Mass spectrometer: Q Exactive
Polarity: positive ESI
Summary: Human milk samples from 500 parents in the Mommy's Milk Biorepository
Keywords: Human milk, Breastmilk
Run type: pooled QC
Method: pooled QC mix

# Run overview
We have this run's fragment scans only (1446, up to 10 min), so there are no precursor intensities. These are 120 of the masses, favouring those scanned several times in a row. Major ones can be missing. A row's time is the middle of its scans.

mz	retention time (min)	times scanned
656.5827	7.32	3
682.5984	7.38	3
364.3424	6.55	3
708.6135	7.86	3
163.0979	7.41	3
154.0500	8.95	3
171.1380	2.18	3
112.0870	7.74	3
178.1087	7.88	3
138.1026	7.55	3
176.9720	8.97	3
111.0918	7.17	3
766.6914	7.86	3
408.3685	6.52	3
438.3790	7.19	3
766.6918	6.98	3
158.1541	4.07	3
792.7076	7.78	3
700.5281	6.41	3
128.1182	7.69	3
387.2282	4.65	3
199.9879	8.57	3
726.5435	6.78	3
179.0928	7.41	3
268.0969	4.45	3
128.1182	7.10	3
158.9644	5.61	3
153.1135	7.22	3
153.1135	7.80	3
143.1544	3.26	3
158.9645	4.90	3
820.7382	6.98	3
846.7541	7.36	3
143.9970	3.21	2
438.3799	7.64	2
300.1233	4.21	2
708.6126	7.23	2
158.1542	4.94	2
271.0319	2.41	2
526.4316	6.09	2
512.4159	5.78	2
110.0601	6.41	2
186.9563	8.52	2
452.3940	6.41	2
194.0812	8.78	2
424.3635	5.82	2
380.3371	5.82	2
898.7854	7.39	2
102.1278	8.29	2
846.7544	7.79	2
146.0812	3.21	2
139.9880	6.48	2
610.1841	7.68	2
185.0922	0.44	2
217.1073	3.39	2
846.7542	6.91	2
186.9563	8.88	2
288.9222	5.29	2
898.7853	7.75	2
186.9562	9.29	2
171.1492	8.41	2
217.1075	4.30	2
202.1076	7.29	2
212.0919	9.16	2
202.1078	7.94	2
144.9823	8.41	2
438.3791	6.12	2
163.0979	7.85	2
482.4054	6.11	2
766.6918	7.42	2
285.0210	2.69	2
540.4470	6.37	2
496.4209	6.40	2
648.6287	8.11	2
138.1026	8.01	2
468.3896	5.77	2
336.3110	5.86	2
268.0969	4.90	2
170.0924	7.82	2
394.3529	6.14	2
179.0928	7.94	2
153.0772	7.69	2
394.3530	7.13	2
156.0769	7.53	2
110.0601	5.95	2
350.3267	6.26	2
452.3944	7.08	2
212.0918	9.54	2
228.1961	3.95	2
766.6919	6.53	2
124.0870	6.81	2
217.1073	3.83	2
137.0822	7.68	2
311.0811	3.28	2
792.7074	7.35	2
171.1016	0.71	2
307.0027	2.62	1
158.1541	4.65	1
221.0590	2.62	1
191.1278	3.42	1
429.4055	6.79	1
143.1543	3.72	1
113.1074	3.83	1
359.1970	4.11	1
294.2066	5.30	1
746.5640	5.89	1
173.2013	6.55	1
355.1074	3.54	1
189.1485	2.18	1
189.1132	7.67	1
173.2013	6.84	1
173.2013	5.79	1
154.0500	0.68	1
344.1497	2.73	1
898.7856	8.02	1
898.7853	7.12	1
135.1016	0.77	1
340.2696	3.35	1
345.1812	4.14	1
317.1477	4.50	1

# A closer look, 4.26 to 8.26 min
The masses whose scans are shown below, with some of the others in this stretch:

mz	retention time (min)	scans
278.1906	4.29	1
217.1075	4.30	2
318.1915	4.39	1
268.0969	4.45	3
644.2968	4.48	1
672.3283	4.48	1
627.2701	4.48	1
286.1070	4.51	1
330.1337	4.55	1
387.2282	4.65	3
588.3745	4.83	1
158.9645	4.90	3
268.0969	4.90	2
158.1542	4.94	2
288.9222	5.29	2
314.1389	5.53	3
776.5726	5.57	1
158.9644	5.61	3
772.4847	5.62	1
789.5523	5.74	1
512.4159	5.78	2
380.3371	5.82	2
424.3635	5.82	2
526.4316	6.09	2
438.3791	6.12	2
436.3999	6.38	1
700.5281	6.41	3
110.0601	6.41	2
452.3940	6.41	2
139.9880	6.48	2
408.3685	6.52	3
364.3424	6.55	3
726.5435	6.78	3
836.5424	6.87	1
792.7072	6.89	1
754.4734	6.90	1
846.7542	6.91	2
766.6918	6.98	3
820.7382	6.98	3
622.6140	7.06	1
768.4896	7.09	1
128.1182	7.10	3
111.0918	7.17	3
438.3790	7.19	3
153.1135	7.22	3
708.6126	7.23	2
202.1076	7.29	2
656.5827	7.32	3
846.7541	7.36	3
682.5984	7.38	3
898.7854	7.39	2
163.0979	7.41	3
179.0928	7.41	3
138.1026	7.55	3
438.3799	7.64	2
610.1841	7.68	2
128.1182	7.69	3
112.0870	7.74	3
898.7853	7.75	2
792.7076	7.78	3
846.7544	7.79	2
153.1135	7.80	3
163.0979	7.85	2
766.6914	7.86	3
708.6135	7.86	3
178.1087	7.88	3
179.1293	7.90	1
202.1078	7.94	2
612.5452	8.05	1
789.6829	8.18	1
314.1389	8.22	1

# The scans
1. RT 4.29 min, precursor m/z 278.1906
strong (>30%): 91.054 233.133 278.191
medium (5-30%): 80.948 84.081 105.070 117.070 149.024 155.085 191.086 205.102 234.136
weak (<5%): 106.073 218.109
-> Composition C20H24N+; not identified further. Likely class: Dibenzocycloheptenes.
Peaks: 84.081 = C5H10N+ (C15H14 lost); 91.054 = C7H7+ (C13H17N lost); 105.070 = C8H9+ (C12H15N lost); 117.070 = C9H9+ (C11H15N lost); 155.085 = C12H11+ (C8H13N lost); 191.086 = C15H11+ (C5H13N lost); 205.102 = C16H13+ (C4H11N lost); 218.109 = C17H14+•; 233.133 = C18H17+ (C2H7N lost); 278.191 = precursor

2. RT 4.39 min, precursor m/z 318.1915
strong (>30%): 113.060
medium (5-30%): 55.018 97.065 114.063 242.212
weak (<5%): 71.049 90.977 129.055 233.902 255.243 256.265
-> Composition C15H28NO6+; not identified further.
Peaks: 55.018 = C3H3O+; 97.065 = C6H9O+; 113.060 = C6H9O2+; 129.055 = C6H9O3+ (C9H19NO3 lost)

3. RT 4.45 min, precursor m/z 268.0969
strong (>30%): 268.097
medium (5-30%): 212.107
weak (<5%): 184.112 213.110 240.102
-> Composition C16H14NO3+; not identified further. Likely class: Coumarins and derivatives.
Peaks: 184.112 = C13H14N+ (C3O3 lost); 212.107 = C14H14NO+ (C2O2 lost); 240.102 = C15H14NO2+ (CO lost); 268.097 = precursor

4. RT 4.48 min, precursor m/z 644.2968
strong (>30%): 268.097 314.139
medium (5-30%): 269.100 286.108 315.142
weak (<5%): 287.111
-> [2M+NH4]+ of C18H19NO4; best candidate, uncertain: Coumarin 314, CCOC(=O)c1cc2cc3c4c(c2oc1=O)CCCN4CCC3. Another ion of the same compound would help confirm this.
Peaks: 268.097 = C16H14NO3+; 286.108 = C16H16NO4+; 314.139 = C18H20NO4+

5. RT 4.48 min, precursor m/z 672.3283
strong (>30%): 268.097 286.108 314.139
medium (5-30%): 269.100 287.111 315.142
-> Tentative formulas, best first: C38H46N3O8+, score 0.13. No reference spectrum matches.

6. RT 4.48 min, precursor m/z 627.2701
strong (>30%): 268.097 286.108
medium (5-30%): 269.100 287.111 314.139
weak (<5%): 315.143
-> Comes out with scan 4, and together they fit one molecule, C18H19NO4, as [2M+NH4]+ there and [2M+H]+ here. That would make the ion C36H39N2O8+.
Peaks: 268.097 = C16H14NO3+; 286.108 = C16H16NO4+; 314.139 = C18H20NO4+

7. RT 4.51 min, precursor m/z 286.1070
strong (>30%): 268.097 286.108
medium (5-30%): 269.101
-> Likely Coumarin 343, O=C(O)c1cc2cc3c4c(c2oc1=O)CCCN4CCC3 (C16H15NO4, [M+H]+). Likely class: Coumarins and derivatives.
Chance of each structure for C16H15NO4 [M+H]+: Coumarin 343, O=C(O)c1cc2cc3c4c(c2oc1=O)CCCN4CCC3: 82%; other: 18%
Peaks: 268.097 = C16H14NO3+ (H2O lost); 286.108 = precursor

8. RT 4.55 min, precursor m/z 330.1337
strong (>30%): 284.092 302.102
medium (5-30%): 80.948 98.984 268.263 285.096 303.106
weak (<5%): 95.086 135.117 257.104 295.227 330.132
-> Likely formula C18H19NO5 ([M+H]+, ion C18H20NO5+).
Peaks: 284.092 = C16H14NO4+ (C2H6O lost); 302.102 = C16H16NO5+ (C2H4 lost); 330.132 = precursor

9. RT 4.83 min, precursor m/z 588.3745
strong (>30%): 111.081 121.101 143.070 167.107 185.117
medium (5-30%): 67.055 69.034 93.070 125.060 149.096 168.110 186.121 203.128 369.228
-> Likely formula C30H50O10 ([M+NH4]+, ion C30H54NO10+).
Chance of each structure for C30H50O10 [M+NH4]+: CC(O)CC1CCC(C(C)C(=O)OC(C)CC2CCC(C(C)C(=O)OC(C)CC3CCC(C(C)C(=O)O)O3)O2)O1 (in silico): 22%; other: 78%
Peaks: 67.055 = C5H7+; 69.034 = C4H5O+; 93.070 = C7H9+; 111.081 = C7H11O+; 121.101 = C9H13+; 125.060 = C7H9O2+; 143.070 = C7H11O3+; 149.096 = C10H13O+; 167.107 = C10H15O2+; 185.117 = C10H17O3+; 203.128 = C10H19O4+; 369.228 = C20H33O6+

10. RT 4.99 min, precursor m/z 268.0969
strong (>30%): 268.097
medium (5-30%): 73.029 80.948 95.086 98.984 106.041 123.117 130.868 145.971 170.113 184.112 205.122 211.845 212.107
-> Composition C16H14NO3+; not identified further.

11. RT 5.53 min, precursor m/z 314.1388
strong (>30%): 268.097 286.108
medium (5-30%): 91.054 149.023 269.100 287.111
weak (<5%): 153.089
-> Likely Coumarin 314, CCOC(=O)c1cc2cc3c4c(c2oc1=O)CCCN4CCC3 (C18H19NO4, [M+H]+). Likely class: Coumarins and derivatives.
Chance of each structure for C18H19NO4 [M+H]+: Coumarin 314, CCOC(=O)c1cc2cc3c4c(c2oc1=O)CCCN4CCC3: 88%; other: 12%
Peaks: 91.054 = C7H7+ benzyl/tropylium; 149.023 = C8H5O3+ (C10H15NO lost); 268.097 = C16H14NO3+ (C2H6O lost); 286.108 = C16H16NO4+ (C2H4 lost)

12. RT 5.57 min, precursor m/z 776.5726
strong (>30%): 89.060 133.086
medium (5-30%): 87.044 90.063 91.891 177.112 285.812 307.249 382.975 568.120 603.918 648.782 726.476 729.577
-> Best ion formula, uncertain: C38H82NO14+. This spectrum alone may not be enough to confirm it.
Chance of each structure for C38H78O14 [M+NH4]+: CCCCCCCCCCCCOCCOCCOCCOCCOCCOCCOCCOCCOCCOCCOCCOCCOCCO: 23%; other: 77%
Peaks: 87.044 = C4H7O2+; 89.060 = C4H9O2+; 133.086 = C6H13O3+; 177.112 = C8H17O4+; 307.249 = C16H35O5+

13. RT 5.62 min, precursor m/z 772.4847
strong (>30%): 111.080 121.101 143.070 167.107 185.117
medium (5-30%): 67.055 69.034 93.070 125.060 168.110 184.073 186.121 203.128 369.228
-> Likely formula C40H66O13 ([M+NH4]+, ion C40H70NO13+). Likely class: Carboxylic acids and derivatives.
Chance of each structure for C40H66O13 [M+NH4]+: CC(O)CC1CCC(C(C)C(=O)OC(C)CC2CCC(C(C)C(=O)OC(C)CC3CCC(C(C)C(=O)OC(C)CC4CCC(C(C)C(=O)O)O4)O3)O2)O1 (in silico): 16%; other: 84%
Peaks: 67.055 = C5H7+; 69.034 = C4H5O+; 93.070 = C7H9+; 111.080 = C7H11O+; 121.101 = C9H13+; 125.060 = C7H9O2+; 143.070 = C7H11O3+; 167.107 = C10H15O2+; 185.117 = C10H17O3+; 203.128 = C10H19O4+; 369.228 = C20H33O6+

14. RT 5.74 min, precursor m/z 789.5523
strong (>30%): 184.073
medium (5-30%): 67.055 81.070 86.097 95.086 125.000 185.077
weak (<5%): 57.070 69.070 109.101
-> By mass alone: 95.086 C7H11+, 86.097 C5H12N+, 81.070 C6H9+, 67.055 C5H7+. No formula scored well. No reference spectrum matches.

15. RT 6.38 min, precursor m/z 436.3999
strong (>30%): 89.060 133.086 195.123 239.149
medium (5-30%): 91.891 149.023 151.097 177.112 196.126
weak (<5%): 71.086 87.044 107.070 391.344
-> Likely formula C24H50O5 ([M+NH4]+, ion C24H54NO5+). Likely class: Organooxygen compounds.
Chance of each structure for C24H50O5 [M+NH4]+: 2-[2-[2-(2-hexadecoxyethoxy)ethoxy]ethoxy]ethanol, CCCCCCCCCCCCCCCCOCCOCCOCCOCCO: 51%; other: 49%
Peaks: 71.086 = C5H11+; 87.044 = C4H7O2+; 151.097 = C6H15O4+; 195.123 = C8H19O5+

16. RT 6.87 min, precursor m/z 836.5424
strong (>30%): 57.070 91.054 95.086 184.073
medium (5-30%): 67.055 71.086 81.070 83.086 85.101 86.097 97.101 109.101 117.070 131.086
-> Likely formula C46H78NO10P ([M+H]+, ion C46H79NO10P+). Likely class: Glycerophospholipids.
Peaks: 57.070 = C4H9+; 67.055 = C5H7+; 71.086 = C5H11+; 81.070 = C6H9+; 83.086 = C6H11+; 85.101 = C6H13+; 86.097 = C5H12N+; 91.054 = C7H7+; 95.086 = C7H11+; 97.101 = C7H13+; 109.101 = C8H13+; 117.070 = C9H9+; 131.086 = C10H11+; 184.073 = C5H15NO4P+

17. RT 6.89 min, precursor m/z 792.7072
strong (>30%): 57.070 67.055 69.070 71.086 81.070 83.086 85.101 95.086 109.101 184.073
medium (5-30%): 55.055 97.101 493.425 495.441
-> Level 4: C49H90O6 | [M+NH4]+.
Peaks: 55.055 = C4H7+; 57.070 = C4H9+; 67.055 = C5H7+; 69.070 = C5H9+; 71.086 = C5H11+; 81.070 = C6H9+; 83.086 = C6H11+; 85.101 = C6H13+; 95.086 = C7H11+; 97.101 = C7H13+; 109.101 = C8H13+; 493.425 = C31H57O4+; 495.441 = C31H59O4+

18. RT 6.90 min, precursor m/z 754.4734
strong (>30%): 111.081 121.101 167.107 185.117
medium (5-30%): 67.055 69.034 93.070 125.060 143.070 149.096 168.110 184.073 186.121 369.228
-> Likely formula C40H64O12 ([M+NH4]+, ion C40H68NO12+). Likely class: Macrolides and analogues.
Peaks: 67.055 = C5H7+; 69.034 = C4H5O+; 93.070 = C7H9+; 111.081 = C7H11O+; 121.101 = C9H13+; 125.060 = C7H9O2+; 143.070 = C7H11O3+; 149.096 = C10H13O+; 167.107 = C10H15O2+; 185.117 = C10H17O3+; 369.228 = C20H33O6+

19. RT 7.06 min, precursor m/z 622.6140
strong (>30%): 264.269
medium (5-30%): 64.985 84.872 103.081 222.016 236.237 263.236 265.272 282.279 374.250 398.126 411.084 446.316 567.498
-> Lipid: Cer 18:1;O2/22:0 (C40H79NO3, [M+H]+).
Peaks: 236.237 = C16H30N+; 264.269 = C18H34N+; 282.279 = C18H36NO+

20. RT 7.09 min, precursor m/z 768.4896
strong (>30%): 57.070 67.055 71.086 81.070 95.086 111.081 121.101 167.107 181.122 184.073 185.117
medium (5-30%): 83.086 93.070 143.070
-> C41H66O12, [M+NH4]+: Monactin or an isomer (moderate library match). CCC1CC2CCC(O2)C(C)C(=O)OC(C)CC2CCC(O2)C(C)C(=O)OC(C)CC2CCC(O2)C(C)C(=O)OC(C)CC2CCC(O2)C(C)C(=O)O1. Class: Macrolides and analogues.
Peaks: 67.055 = C5H7+; 81.070 = C6H9+; 83.086 = C6H11+; 93.070 = C7H9+; 111.081 = C7H11O+; 121.101 = C9H13+; 143.070 = C7H11O3+; 167.107 = C10H15O2+; 181.122 = C11H17O2+; 185.117 = C10H17O3+

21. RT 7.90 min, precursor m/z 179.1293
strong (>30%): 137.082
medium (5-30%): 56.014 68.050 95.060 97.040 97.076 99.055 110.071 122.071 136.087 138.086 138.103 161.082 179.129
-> Composition C9H15N4+; not identified further.
Peaks: 68.050 = C4H6N+ (C5H9N3 lost); 95.060 = C5H7N2+ (C4H8N2 lost); 97.076 = C5H9N2+ (C4H6N2 lost); 110.071 = C5H8N3+ (C4H7N lost); 122.071 = C6H8N3+ (C3H7N lost); 136.087 = C7H10N3+ (C2H5N lost); 137.082 = C6H9N4+ (C3H6 lost); 138.103 = C7H12N3+ (C2H3N lost); 179.129 = precursor

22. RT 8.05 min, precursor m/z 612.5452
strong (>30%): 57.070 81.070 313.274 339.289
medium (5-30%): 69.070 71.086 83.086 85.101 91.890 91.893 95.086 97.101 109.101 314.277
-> By mass alone: 109.101 C8H13+, 97.101 C7H13+, 95.086 C7H11+, 85.101 C6H13+, 83.086 C6H11+, 81.070 C6H9+, 71.086 C5H11+, 69.070 C5H9+, 57.070 C4H9+. No formula scored well. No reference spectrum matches.

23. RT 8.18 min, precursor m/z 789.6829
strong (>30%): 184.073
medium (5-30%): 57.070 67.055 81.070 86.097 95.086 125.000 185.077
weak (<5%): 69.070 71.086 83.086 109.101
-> Lipid: SM 40:0;O2 (C45H93N2O6P, [M+H]+). Sum composition; the individual chains are not resolved.
Peaks: 57.070 = C4H9+; 67.055 = C5H7+; 81.070 = C6H9+; 86.097 = C5H12N+; 95.086 = C7H11+; 125.000 = C2H6O4P+; 184.073 = C5H15NO4P+

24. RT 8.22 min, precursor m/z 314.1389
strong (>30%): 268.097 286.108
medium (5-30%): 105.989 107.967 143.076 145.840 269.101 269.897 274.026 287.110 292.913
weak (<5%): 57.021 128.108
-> Losses from the precursor: C2H4 to 286.108, C2H6O to 268.097. Tentative formulas, best first: C18H20NO4+, score 0.76. Under C18H20NO4+: assigned product ions: 286.108 C16H16NO4+, 268.097 C16H14NO3+. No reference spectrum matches.

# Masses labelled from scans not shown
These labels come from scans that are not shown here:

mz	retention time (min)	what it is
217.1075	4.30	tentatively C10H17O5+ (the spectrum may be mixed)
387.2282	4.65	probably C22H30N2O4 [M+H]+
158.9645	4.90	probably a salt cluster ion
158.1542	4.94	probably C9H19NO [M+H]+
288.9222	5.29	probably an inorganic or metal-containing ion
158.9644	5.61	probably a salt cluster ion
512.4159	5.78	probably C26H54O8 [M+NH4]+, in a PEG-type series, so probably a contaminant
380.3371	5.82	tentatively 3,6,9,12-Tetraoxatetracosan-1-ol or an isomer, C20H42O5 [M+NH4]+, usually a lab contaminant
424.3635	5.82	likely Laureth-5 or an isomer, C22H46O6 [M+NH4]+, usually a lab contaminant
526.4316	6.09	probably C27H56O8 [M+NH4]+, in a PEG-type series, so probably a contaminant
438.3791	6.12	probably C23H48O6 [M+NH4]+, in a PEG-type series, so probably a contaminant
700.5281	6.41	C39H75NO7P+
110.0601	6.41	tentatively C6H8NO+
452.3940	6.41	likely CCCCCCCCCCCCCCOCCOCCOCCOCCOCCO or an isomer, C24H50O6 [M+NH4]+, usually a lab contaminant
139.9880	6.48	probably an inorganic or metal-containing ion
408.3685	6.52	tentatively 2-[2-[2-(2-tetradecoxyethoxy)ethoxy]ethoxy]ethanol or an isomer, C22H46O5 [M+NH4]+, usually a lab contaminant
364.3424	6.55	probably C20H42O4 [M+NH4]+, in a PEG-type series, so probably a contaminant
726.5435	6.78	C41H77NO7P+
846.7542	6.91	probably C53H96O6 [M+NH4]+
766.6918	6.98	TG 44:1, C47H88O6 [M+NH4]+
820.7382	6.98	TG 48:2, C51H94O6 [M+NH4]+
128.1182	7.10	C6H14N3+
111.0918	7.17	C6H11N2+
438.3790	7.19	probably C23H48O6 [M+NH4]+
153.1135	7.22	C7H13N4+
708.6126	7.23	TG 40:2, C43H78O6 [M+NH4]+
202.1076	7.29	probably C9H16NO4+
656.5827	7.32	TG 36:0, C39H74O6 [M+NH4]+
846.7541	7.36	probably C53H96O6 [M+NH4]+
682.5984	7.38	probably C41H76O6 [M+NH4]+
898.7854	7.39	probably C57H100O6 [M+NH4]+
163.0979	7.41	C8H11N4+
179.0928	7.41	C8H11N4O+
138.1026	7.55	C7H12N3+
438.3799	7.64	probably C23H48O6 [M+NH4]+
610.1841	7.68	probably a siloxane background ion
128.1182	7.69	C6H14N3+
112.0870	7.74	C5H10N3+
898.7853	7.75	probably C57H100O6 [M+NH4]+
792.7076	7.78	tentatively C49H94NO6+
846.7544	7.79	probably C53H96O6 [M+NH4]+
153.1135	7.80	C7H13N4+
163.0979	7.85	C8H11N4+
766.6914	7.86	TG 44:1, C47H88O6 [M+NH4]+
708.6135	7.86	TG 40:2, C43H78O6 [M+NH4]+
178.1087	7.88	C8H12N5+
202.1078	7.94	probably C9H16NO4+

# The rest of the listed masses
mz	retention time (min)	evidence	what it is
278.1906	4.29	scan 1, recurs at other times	C20H24N+ (perhaps background, or a peak's tail)
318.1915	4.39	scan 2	C15H28NO6+
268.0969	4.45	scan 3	C16H14NO3+
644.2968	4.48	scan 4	tentatively Coumarin 314, C18H19NO4 [2M+NH4]+, usually a lab contaminant
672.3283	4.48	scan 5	unknown
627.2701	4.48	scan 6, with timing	probably [2M+H]+ of the molecule that gives 644.2968 (tentatively Coumarin 314), usually a lab contaminant
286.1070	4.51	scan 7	likely Coumarin 343, C16H15NO4 [M+H]+, usually a lab contaminant
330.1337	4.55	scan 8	probably C18H19NO5 [M+H]+
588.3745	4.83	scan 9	probably C30H50O10 [M+NH4]+
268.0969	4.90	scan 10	probably C16H14NO3+
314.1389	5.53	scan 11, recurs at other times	likely Coumarin 314, C18H19NO4 [M+H]+, usually a lab contaminant (perhaps background, or a peak's tail)
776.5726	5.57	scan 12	tentatively C38H82NO14+
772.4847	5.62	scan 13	probably C40H66O13 [M+NH4]+
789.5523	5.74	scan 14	unknown
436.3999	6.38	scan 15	probably C24H50O5 [M+NH4]+
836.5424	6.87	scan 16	probably C46H78NO10P [M+H]+
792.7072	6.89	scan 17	probably C49H90O6 [M+NH4]+
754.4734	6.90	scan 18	probably C40H64O12 [M+NH4]+
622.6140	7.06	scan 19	Cer 18:1;O2/22:0, C40H79NO3 [M+H]+
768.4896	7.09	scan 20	tentatively Monactin or an isomer, C41H66O12 [M+NH4]+
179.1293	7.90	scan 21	C9H15N4+
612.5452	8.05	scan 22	unknown
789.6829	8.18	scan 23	SM 40:0;O2, C45H93N2O6P [M+H]+
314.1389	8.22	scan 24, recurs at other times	unknown (perhaps background, or a peak's tail)

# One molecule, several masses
- At 4.48 min, 2 masses probably come from one molecule, tentatively Coumarin 314 (C18H19NO4), usually a lab contaminant: 644.2968 [2M+NH4]+ and 627.2701 [2M+H]+.